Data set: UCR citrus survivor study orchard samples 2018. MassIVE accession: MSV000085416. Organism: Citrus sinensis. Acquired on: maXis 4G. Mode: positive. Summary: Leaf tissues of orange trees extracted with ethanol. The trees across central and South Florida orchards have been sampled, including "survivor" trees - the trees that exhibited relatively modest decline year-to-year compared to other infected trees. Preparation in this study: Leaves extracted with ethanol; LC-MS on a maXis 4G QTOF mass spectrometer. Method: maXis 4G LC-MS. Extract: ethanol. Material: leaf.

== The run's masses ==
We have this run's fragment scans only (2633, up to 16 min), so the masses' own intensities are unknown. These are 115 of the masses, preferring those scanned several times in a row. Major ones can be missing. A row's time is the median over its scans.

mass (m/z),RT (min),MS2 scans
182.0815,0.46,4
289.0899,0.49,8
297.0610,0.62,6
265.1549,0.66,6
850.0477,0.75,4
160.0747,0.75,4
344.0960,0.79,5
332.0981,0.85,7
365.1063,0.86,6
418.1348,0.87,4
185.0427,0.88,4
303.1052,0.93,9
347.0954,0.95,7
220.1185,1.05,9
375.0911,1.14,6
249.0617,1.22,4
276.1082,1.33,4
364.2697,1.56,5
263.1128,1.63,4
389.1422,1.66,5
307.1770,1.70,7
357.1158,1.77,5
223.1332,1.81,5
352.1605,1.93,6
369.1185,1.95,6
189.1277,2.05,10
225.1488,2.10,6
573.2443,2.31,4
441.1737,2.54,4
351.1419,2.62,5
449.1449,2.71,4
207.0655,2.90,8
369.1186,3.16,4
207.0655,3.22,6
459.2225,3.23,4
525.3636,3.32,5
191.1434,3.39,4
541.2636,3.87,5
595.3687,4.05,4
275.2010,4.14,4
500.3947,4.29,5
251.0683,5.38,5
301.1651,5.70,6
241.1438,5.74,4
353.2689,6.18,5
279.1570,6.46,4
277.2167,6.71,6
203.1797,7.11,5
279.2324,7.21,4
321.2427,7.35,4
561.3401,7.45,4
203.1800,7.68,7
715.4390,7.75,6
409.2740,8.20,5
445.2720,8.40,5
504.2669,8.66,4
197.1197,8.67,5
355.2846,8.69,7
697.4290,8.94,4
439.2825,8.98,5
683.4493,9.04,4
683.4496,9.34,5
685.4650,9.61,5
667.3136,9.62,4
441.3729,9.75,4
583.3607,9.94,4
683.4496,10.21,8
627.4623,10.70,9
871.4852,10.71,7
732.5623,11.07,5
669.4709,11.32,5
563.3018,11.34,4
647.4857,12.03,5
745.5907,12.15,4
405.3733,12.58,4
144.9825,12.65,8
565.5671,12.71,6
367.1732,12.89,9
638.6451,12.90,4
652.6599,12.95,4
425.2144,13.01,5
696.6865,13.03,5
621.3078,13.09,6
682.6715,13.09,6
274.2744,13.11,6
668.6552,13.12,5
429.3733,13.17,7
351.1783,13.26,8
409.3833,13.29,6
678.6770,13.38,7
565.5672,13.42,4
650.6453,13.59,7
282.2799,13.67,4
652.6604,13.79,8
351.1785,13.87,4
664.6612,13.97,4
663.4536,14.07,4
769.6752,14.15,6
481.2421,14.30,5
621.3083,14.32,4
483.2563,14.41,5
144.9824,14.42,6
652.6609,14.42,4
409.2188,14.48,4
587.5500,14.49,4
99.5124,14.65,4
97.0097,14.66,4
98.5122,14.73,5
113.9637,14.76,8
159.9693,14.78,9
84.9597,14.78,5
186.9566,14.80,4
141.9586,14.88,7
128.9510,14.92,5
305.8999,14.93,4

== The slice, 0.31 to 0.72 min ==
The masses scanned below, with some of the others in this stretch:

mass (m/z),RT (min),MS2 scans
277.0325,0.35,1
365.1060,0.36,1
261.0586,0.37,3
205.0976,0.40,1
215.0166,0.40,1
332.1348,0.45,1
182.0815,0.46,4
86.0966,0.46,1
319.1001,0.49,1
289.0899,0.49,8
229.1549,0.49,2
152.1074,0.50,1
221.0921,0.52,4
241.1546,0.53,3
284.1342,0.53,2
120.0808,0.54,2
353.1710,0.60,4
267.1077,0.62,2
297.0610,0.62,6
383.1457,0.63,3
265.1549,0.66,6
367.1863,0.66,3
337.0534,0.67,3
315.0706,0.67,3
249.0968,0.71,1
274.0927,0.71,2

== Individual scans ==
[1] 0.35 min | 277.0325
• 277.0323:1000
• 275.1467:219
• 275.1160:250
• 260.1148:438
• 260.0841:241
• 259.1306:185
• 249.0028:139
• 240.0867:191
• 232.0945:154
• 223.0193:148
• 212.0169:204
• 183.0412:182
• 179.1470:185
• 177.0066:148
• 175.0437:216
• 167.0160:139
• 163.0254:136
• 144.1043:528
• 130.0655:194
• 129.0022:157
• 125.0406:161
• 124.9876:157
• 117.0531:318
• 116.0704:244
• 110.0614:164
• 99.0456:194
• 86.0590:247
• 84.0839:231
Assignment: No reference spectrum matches. No confident formula. Small ions: 116.0704 C5H10NO2+.

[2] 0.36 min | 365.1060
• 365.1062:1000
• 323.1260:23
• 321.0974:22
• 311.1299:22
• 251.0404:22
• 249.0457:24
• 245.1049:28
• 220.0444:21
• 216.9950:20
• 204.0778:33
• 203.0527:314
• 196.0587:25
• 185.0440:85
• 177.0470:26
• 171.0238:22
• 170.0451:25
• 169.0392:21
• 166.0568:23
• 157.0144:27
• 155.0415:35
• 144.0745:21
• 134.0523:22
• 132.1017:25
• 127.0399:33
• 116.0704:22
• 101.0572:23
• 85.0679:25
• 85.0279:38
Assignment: Tentative composition C12H22NaO11+.
Peak formulas, by exact mass: 85.0279 C4H5O2+; 127.0399 C6H7O3+; 185.0440 C8H9O5+; 203.0527 C6H12NaO6+; 216.9950 C5H6NaO8+; 251.0404 C8H11O9+; 365.1062 C12H22NaO11+ precursor

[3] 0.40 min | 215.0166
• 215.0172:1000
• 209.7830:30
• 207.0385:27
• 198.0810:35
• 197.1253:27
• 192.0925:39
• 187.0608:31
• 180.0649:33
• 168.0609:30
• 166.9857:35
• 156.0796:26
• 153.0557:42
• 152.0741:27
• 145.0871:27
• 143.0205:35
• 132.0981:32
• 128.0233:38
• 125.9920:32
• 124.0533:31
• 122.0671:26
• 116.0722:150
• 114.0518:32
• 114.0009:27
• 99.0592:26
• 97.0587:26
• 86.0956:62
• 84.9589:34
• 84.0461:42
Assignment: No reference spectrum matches. No confident formula.

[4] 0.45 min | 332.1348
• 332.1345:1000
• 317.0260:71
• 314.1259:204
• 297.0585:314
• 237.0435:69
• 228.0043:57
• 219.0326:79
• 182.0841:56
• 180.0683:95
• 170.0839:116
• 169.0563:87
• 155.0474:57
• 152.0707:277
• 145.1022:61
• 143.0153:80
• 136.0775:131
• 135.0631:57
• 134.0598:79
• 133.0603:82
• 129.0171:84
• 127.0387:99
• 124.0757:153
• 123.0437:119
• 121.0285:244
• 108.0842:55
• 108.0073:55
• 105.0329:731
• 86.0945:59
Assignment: Tentatively Pyridoxine + O-Hex, Cc1ncc(COC2OC(CO)C(O)C(O)C2O)c(CO)c1O or a related isomer (C14H21NO8, [M+H]+). A better scan would help confirm this.
Peak formulas, by exact mass: 105.0329 C7H5O+; 121.0285 C7H5O2+; 123.0437 C7H7O2+; 124.0757 C7H10NO+; 127.0387 C6H7O3+; 134.0598 C8H8NO+; 145.1022 C11H13+; 152.0707 C8H10NO2+; 332.1345 C14H22NO8+ precursor
Possible structures for C14H21NO8 [M+H]+ (probability): Pyridoxine + O-Hex, Cc1ncc(COC2OC(CO)C(O)C(O)C2O)c(CO)c1O 20%; Cc1ncc(COCC2OC(O)C(O)C(O)C2O)c(CO)c1O 5%; Cc1ncc(COC2(CO)OC(CO)C(O)C2O)c(CO)c1O 3%; none of these 72%

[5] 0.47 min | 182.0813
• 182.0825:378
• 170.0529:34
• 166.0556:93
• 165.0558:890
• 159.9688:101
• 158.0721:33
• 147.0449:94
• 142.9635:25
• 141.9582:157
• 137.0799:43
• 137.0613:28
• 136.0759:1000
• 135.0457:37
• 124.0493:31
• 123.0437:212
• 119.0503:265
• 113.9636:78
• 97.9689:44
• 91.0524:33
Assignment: C9H11NO3, seen as [M+H]+; assigned to Tyrosine, NC(Cc1ccc(O)cc1)C(=O)O. Likely class: Carboxylic acids and derivatives. A better scan would help confirm this.
Peak formulas, by exact mass: 123.0437 C7H7O2+ (loss of C2H5NO); 136.0759 C8H10NO+ tyrosine immonium; 147.0449 C9H7O2+ (loss of H2O + NH3); 165.0558 C9H9O3+ (loss of NH3); 182.0825 C9H12NO3+ precursor
Possible structures for C9H11NO3 [M+H]+ (probability): Tyrosine, NC(Cc1ccc(O)cc1)C(=O)O 91%; none of these 9%

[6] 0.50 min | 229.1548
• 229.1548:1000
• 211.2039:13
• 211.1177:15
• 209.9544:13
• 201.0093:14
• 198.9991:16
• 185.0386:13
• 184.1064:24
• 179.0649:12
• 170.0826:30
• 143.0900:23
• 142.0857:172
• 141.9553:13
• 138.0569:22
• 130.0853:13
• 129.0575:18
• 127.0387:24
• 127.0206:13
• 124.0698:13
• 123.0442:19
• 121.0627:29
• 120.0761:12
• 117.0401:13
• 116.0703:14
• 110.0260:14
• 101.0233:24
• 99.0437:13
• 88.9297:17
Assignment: Tentative composition C11H21N2O3+. This spectrum alone may not be enough to confirm it.
Peak formulas, by exact mass: 99.0437 C5H7O2+; 101.0233 C4H5O3+; 116.0703 C5H10NO2+; 123.0442 C7H7O2+; 127.0387 C6H7O3+; 129.0575 C9H7N+•; 142.0857 C7H12NO2+ (loss of C4H9NO); 229.1548 C11H21N2O3+ precursor

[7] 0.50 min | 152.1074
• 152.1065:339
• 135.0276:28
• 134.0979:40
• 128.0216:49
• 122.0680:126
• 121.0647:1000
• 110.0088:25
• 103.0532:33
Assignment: The ion is C9H14NO+. A better scan would help confirm this.
Peak formulas, by exact mass: 121.0647 C8H9O+ (loss of CH5N); 152.1065 C9H14NO+ precursor

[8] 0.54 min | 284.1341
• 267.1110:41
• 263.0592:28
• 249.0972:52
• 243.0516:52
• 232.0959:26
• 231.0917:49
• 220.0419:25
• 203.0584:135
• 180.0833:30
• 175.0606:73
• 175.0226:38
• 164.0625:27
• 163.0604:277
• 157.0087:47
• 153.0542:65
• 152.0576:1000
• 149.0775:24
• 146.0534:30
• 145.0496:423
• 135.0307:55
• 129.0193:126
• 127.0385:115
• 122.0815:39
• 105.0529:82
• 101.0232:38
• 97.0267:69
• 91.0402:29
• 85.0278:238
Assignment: C10H22NO8+; most likely C10H18O8 as [M+NH4]+. No structure assigned. Another ion of the same compound would help confirm this.
Peak formulas, by exact mass: 85.0278 C4H5O2+; 127.0385 C6H7O3+; 129.0193 C5H5O4+; 145.0496 C6H9O4+; 153.0542 C8H9O3+; 163.0604 C6H11O5+; 175.0606 C7H11O5+; 249.0972 C10H17O7+ (loss of H2O + NH3)

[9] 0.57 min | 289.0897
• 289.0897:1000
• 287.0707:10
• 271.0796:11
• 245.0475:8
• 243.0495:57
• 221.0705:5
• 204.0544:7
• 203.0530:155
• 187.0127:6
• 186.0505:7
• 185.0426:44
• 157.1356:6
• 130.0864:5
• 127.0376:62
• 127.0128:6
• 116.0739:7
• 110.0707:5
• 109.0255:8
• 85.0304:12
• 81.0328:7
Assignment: Comes out with scan 8, and the two masses fit one molecule, C10H18O8, as [M+NH4]+ there and [M+Na]+ here. The ion is then C10H18NaO8+.
Peak formulas, by exact mass: 81.0328 C5H5O+; 109.0255 C4H6NaO2+; 127.0376 C4H8NaO3+; 185.0426 C6H10NaO5+; 203.0530 C6H12NaO6+ (loss of C4H6O2); 271.0796 C10H16NaO7+ (loss of H2O); 289.0897 C10H18NaO8+ precursor
Possible structures for C10H18O8 [M+Na]+ (probability): CC(C)(OC1OC(CO)C(O)C(O)C1O)C(=O)O 17%; none of these 83%

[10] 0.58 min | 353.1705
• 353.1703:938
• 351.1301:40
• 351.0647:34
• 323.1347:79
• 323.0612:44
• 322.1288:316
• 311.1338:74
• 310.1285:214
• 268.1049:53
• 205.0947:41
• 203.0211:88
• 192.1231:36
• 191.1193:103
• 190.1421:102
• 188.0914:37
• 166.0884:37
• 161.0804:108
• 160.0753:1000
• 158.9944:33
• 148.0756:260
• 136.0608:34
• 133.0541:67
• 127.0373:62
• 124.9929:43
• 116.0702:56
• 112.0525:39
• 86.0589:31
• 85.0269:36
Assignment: Tentatively CNCCc1c[nH]c2ccc(OC3OC(CO)C(O)C(O)C3O)cc12 or a related isomer (C17H24N2O6, [M+H]+).
Peak formulas, by exact mass: 116.0702 C5H10NO2+; 148.0756 C9H10NO+; 160.0753 C10H10NO+; 310.1285 C15H20NO6+ (loss of C2H5N); 322.1288 C16H20NO6+ (loss of CH5N); 353.1703 C17H25N2O6+ precursor

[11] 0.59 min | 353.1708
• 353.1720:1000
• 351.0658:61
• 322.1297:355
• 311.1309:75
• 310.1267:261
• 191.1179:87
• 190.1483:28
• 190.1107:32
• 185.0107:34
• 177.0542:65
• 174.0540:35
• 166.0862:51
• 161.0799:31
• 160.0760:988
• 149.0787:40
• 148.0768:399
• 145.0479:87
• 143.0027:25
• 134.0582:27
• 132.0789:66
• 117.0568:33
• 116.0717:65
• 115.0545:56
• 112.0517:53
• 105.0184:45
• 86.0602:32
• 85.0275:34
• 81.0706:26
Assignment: Tentatively CNCCc1c[nH]c2ccc(OC3OC(CO)C(O)C(O)C3O)cc12 or a related isomer (C17H24N2O6, [M+H]+).
Peak formulas, by exact mass: 105.0184 C3H5O4+; 115.0545 C9H7+; 148.0768 C9H10NO+; 160.0760 C10H10NO+; 166.0862 C9H12NO2+; 177.0542 C10H9O3+; 191.1179 C11H15N2O+; 322.1297 C16H20NO6+ (loss of CH5N); 353.1720 C17H25N2O6+ precursor

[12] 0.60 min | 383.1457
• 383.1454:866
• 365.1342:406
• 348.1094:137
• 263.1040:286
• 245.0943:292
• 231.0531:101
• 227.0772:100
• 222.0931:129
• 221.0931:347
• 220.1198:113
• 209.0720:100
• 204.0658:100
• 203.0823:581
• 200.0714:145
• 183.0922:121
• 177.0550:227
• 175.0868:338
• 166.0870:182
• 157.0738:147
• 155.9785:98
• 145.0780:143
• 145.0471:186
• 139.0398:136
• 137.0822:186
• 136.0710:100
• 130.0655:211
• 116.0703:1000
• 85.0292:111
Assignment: C17H23N2O8+; most likely C17H22N2O8 as [M+H]+. No structure assigned. A better scan would help confirm this.
Peak formulas, by exact mass: 85.0292 C4H5O2+; 116.0703 C5H10NO2+; 130.0655 C9H8N+; 139.0398 C7H7O3+; 166.0870 C9H12NO2+; 175.0868 C10H11N2O+; 177.0550 C10H9O3+; 183.0922 C12H11N2+; 200.0714 C12H10NO2+; 203.0823 C11H11N2O2+; 204.0658 C11H10NO3+; 209.0720 C13H9N2O+; 221.0931 C11H13N2O3+; 227.0772 C7H15O8+; 231.0531 C12H9NO4+•; 348.1094 C17H18NO7+ (loss of H2O + NH3); 365.1342 C17H21N2O7+ (loss of H2O); 383.1454 C17H23N2O8+ precursor

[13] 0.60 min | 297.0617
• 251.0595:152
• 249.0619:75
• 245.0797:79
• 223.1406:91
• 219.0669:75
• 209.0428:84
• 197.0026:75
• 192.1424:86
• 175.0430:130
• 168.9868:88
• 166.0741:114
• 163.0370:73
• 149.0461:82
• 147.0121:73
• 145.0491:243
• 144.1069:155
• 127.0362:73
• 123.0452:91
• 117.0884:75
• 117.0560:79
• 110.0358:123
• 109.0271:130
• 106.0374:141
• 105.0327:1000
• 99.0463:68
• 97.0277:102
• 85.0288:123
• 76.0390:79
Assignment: Tentative composition C13H13O8+. A better scan would help confirm this.
Peak formulas, by exact mass: 85.0288 C4H5O2+; 97.0277 C5H5O2+; 105.0327 C7H5O+; 110.0358 C6H6O2+•; 145.0491 C6H9O4+

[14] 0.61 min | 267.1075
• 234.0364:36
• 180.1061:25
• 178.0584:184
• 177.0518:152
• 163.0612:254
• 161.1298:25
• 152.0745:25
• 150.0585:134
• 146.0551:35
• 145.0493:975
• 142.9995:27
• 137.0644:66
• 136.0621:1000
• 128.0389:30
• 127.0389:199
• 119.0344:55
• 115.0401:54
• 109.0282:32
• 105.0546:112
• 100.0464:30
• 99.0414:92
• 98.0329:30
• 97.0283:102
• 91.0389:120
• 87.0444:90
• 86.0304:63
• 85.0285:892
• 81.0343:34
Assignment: The ion is C10H19O8+. Another ion of the same compound would help confirm this.
Peak formulas, by exact mass: 85.0285 C4H5O2+; 87.0444 C4H7O2+; 91.0389 C3H7O3+; 97.0283 C5H5O2+; 105.0546 C4H9O3+; 119.0344 C4H7O4+; 127.0389 C6H7O3+; 145.0493 C6H9O4+; 163.0612 C6H11O5+

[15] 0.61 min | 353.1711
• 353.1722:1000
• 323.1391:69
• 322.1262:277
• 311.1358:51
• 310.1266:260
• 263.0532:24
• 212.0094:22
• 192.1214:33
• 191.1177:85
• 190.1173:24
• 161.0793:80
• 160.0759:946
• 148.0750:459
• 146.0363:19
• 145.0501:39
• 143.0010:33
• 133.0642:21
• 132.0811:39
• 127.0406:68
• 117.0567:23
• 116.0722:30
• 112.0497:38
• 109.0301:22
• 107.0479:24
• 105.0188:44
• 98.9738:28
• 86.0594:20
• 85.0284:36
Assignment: Tentative composition C17H25N2O6+. A better scan would help confirm this.
Peak formulas, by exact mass: 105.0188 C3H5O4+; 132.0811 C9H10N+; 145.0501 C6H9O4+; 148.0750 C9H10NO+; 160.0759 C10H10NO+; 191.1177 C11H15N2O+; 353.1722 C17H25N2O6+ precursor

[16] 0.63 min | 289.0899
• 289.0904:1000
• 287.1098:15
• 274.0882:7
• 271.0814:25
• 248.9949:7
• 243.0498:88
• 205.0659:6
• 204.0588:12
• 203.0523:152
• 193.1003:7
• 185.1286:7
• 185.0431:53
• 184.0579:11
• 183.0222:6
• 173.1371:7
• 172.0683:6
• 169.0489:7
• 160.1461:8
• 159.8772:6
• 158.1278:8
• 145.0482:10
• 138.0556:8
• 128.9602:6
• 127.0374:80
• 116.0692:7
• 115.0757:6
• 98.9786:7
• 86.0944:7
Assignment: Comes out with scan 8, and the two masses fit one molecule, C10H18O8, as [M+NH4]+ there and [M+Na]+ here. The ion is then C10H18NaO8+.
Peak formulas, by exact mass: 127.0374 C4H8NaO3+; 145.0482 C4H10NaO4+; 169.0489 C8H9O4+; 185.0431 C6H10NaO5+; 203.0523 C6H12NaO6+ (loss of C4H6O2); 289.0904 C10H18NaO8+ precursor

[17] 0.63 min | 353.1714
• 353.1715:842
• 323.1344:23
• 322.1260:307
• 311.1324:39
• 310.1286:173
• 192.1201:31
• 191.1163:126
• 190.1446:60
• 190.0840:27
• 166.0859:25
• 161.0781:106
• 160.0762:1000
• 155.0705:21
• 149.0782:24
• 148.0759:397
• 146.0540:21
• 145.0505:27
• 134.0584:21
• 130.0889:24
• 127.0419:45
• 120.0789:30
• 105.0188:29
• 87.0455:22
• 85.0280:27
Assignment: Tentatively CNCCc1c[nH]c2ccc(OC3OC(CO)C(O)C(O)C3O)cc12 or a related isomer (C17H24N2O6, [M+H]+). Likely class: Organooxygen compounds.
Peak formulas, by exact mass: 148.0759 C9H10NO+; 160.0762 C10H10NO+; 190.1446 C9H20NO3+; 310.1286 C15H20NO6+ (loss of C2H5N); 353.1715 C17H25N2O6+ precursor

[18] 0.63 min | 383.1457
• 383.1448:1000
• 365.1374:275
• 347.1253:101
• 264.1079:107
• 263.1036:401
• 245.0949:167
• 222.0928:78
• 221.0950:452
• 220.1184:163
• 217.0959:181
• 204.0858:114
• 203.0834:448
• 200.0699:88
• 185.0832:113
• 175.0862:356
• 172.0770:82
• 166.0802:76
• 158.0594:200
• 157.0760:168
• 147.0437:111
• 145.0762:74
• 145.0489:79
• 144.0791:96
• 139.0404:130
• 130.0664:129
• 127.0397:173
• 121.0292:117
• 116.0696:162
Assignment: The ion is C17H23N2O8+. A better scan would help confirm this.

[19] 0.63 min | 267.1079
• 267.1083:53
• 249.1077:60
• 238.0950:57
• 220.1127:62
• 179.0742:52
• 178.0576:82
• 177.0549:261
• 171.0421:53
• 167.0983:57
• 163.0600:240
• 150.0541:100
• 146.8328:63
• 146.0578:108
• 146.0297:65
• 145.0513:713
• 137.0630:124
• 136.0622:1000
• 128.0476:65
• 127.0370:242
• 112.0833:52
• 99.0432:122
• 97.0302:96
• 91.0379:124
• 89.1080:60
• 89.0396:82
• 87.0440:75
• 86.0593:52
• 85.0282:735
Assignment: Tentative composition C10H19O8+. Another ion of the same compound would help confirm this. Some main peaks are unassigned, so the spectrum may be mixed.

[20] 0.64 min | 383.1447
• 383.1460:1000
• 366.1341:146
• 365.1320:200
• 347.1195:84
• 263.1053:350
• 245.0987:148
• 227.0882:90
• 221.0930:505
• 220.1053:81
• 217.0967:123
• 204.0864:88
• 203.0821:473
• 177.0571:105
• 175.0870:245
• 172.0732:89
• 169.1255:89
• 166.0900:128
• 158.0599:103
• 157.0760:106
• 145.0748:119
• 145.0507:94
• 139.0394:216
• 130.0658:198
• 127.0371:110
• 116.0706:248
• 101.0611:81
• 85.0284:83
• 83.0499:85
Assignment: C17H23N2O8+; most likely C17H22N2O8 as [M+H]+. No structure assigned.
Peak formulas, by exact mass: 83.0499 C5H7O+; 85.0284 C4H5O2+; 116.0706 C5H10NO2+; 130.0658 C9H8N+; 139.0394 C7H7O3+; 145.0507 C6H9O4+; 157.0760 C10H9N2+; 158.0599 C10H8NO+; 175.0870 C10H11N2O+; 177.0571 C13H7N+•; 203.0821 C11H11N2O2+; 217.0967 C12H13N2O2+; 221.0930 C11H13N2O3+; 227.0882 C6H15N2O7+; 245.0987 C6H17N2O8+; 383.1460 C17H23N2O8+ precursor

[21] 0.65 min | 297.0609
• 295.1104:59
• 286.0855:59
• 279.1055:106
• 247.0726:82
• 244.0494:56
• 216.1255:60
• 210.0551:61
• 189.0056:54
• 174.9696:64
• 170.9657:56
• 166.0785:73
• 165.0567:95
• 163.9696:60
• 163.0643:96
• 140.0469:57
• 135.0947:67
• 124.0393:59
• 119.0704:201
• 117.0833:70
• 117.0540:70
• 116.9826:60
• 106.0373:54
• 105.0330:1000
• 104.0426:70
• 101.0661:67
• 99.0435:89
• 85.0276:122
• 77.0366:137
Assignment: Tentative composition C13H13O8+.
Peak formulas, by exact mass: 85.0276 C4H5O2+; 99.0435 C5H7O2+; 105.0330 C7H5O+; 116.9826 C3HO5+; 117.0540 C5H9O3+

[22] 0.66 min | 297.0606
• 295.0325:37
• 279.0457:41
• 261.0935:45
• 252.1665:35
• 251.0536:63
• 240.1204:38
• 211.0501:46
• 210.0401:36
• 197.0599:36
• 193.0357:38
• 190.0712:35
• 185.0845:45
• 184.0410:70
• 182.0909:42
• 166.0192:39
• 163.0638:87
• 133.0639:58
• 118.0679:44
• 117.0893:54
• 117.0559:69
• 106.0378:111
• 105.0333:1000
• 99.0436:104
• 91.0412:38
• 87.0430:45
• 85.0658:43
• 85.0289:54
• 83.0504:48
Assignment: C13H13O8+; most likely C13H12O8 as [M+H]+. No structure assigned.
Peak formulas, by exact mass: 85.0289 C4H5O2+; 85.0658 C5H9O+; 99.0436 C5H7O2+; 105.0333 C7H5O+

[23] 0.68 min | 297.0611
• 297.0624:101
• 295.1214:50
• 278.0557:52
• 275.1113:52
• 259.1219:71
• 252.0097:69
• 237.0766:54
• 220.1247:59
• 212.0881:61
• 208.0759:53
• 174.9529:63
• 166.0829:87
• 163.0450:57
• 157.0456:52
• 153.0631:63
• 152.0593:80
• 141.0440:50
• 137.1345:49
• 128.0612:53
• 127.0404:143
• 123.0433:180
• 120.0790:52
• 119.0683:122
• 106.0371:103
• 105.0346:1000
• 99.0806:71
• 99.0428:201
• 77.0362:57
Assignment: Tentative composition C13H13O8+. A better scan would help confirm this.
Peak formulas, by exact mass: 105.0346 C7H5O+; 123.0433 C7H7O2+; 297.0624 C13H13O8+ precursor

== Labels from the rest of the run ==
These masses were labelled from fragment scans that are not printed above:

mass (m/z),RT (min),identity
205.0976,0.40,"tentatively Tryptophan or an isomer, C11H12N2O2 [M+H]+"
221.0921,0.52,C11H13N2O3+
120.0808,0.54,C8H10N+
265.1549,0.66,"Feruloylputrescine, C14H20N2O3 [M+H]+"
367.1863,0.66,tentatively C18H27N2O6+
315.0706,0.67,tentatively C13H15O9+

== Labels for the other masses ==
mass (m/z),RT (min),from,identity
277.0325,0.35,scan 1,no label
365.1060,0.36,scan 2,tentatively C12H22NaO11+
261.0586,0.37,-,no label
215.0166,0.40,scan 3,no label
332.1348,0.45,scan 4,"tentatively Pyridoxine + O-Hex or an isomer, C14H21NO8 [M+H]+"
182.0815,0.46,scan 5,"likely Tyrosine, C9H11NO3 [M+H]+"
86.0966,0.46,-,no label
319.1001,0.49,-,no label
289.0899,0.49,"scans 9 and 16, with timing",probably [M+Na]+ of the molecule that gives 284.1342 (C10H18O8)
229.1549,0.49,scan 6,tentatively C11H21N2O3+
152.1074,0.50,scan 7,probably C9H14NO+
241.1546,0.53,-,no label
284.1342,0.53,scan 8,probably C10H18O8 [M+NH4]+
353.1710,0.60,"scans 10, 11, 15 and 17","tentatively CNCCc1c[nH]c2ccc(OC3OC(CO)C(O)C(O)C3O)cc12 or an isomer, C17H24N2O6 [M+H]+"
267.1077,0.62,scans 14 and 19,probably C10H19O8+
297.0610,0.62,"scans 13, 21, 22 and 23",probably C13H12O8 [M+H]+
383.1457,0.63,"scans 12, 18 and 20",probably C17H22N2O8 [M+H]+
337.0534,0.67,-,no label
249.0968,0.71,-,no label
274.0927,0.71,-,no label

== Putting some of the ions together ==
- At 0.53 min, 2 masses probably come from one molecule, C10H18O8: 284.1342 [M+NH4]+ and 289.0899 [M+Na]+.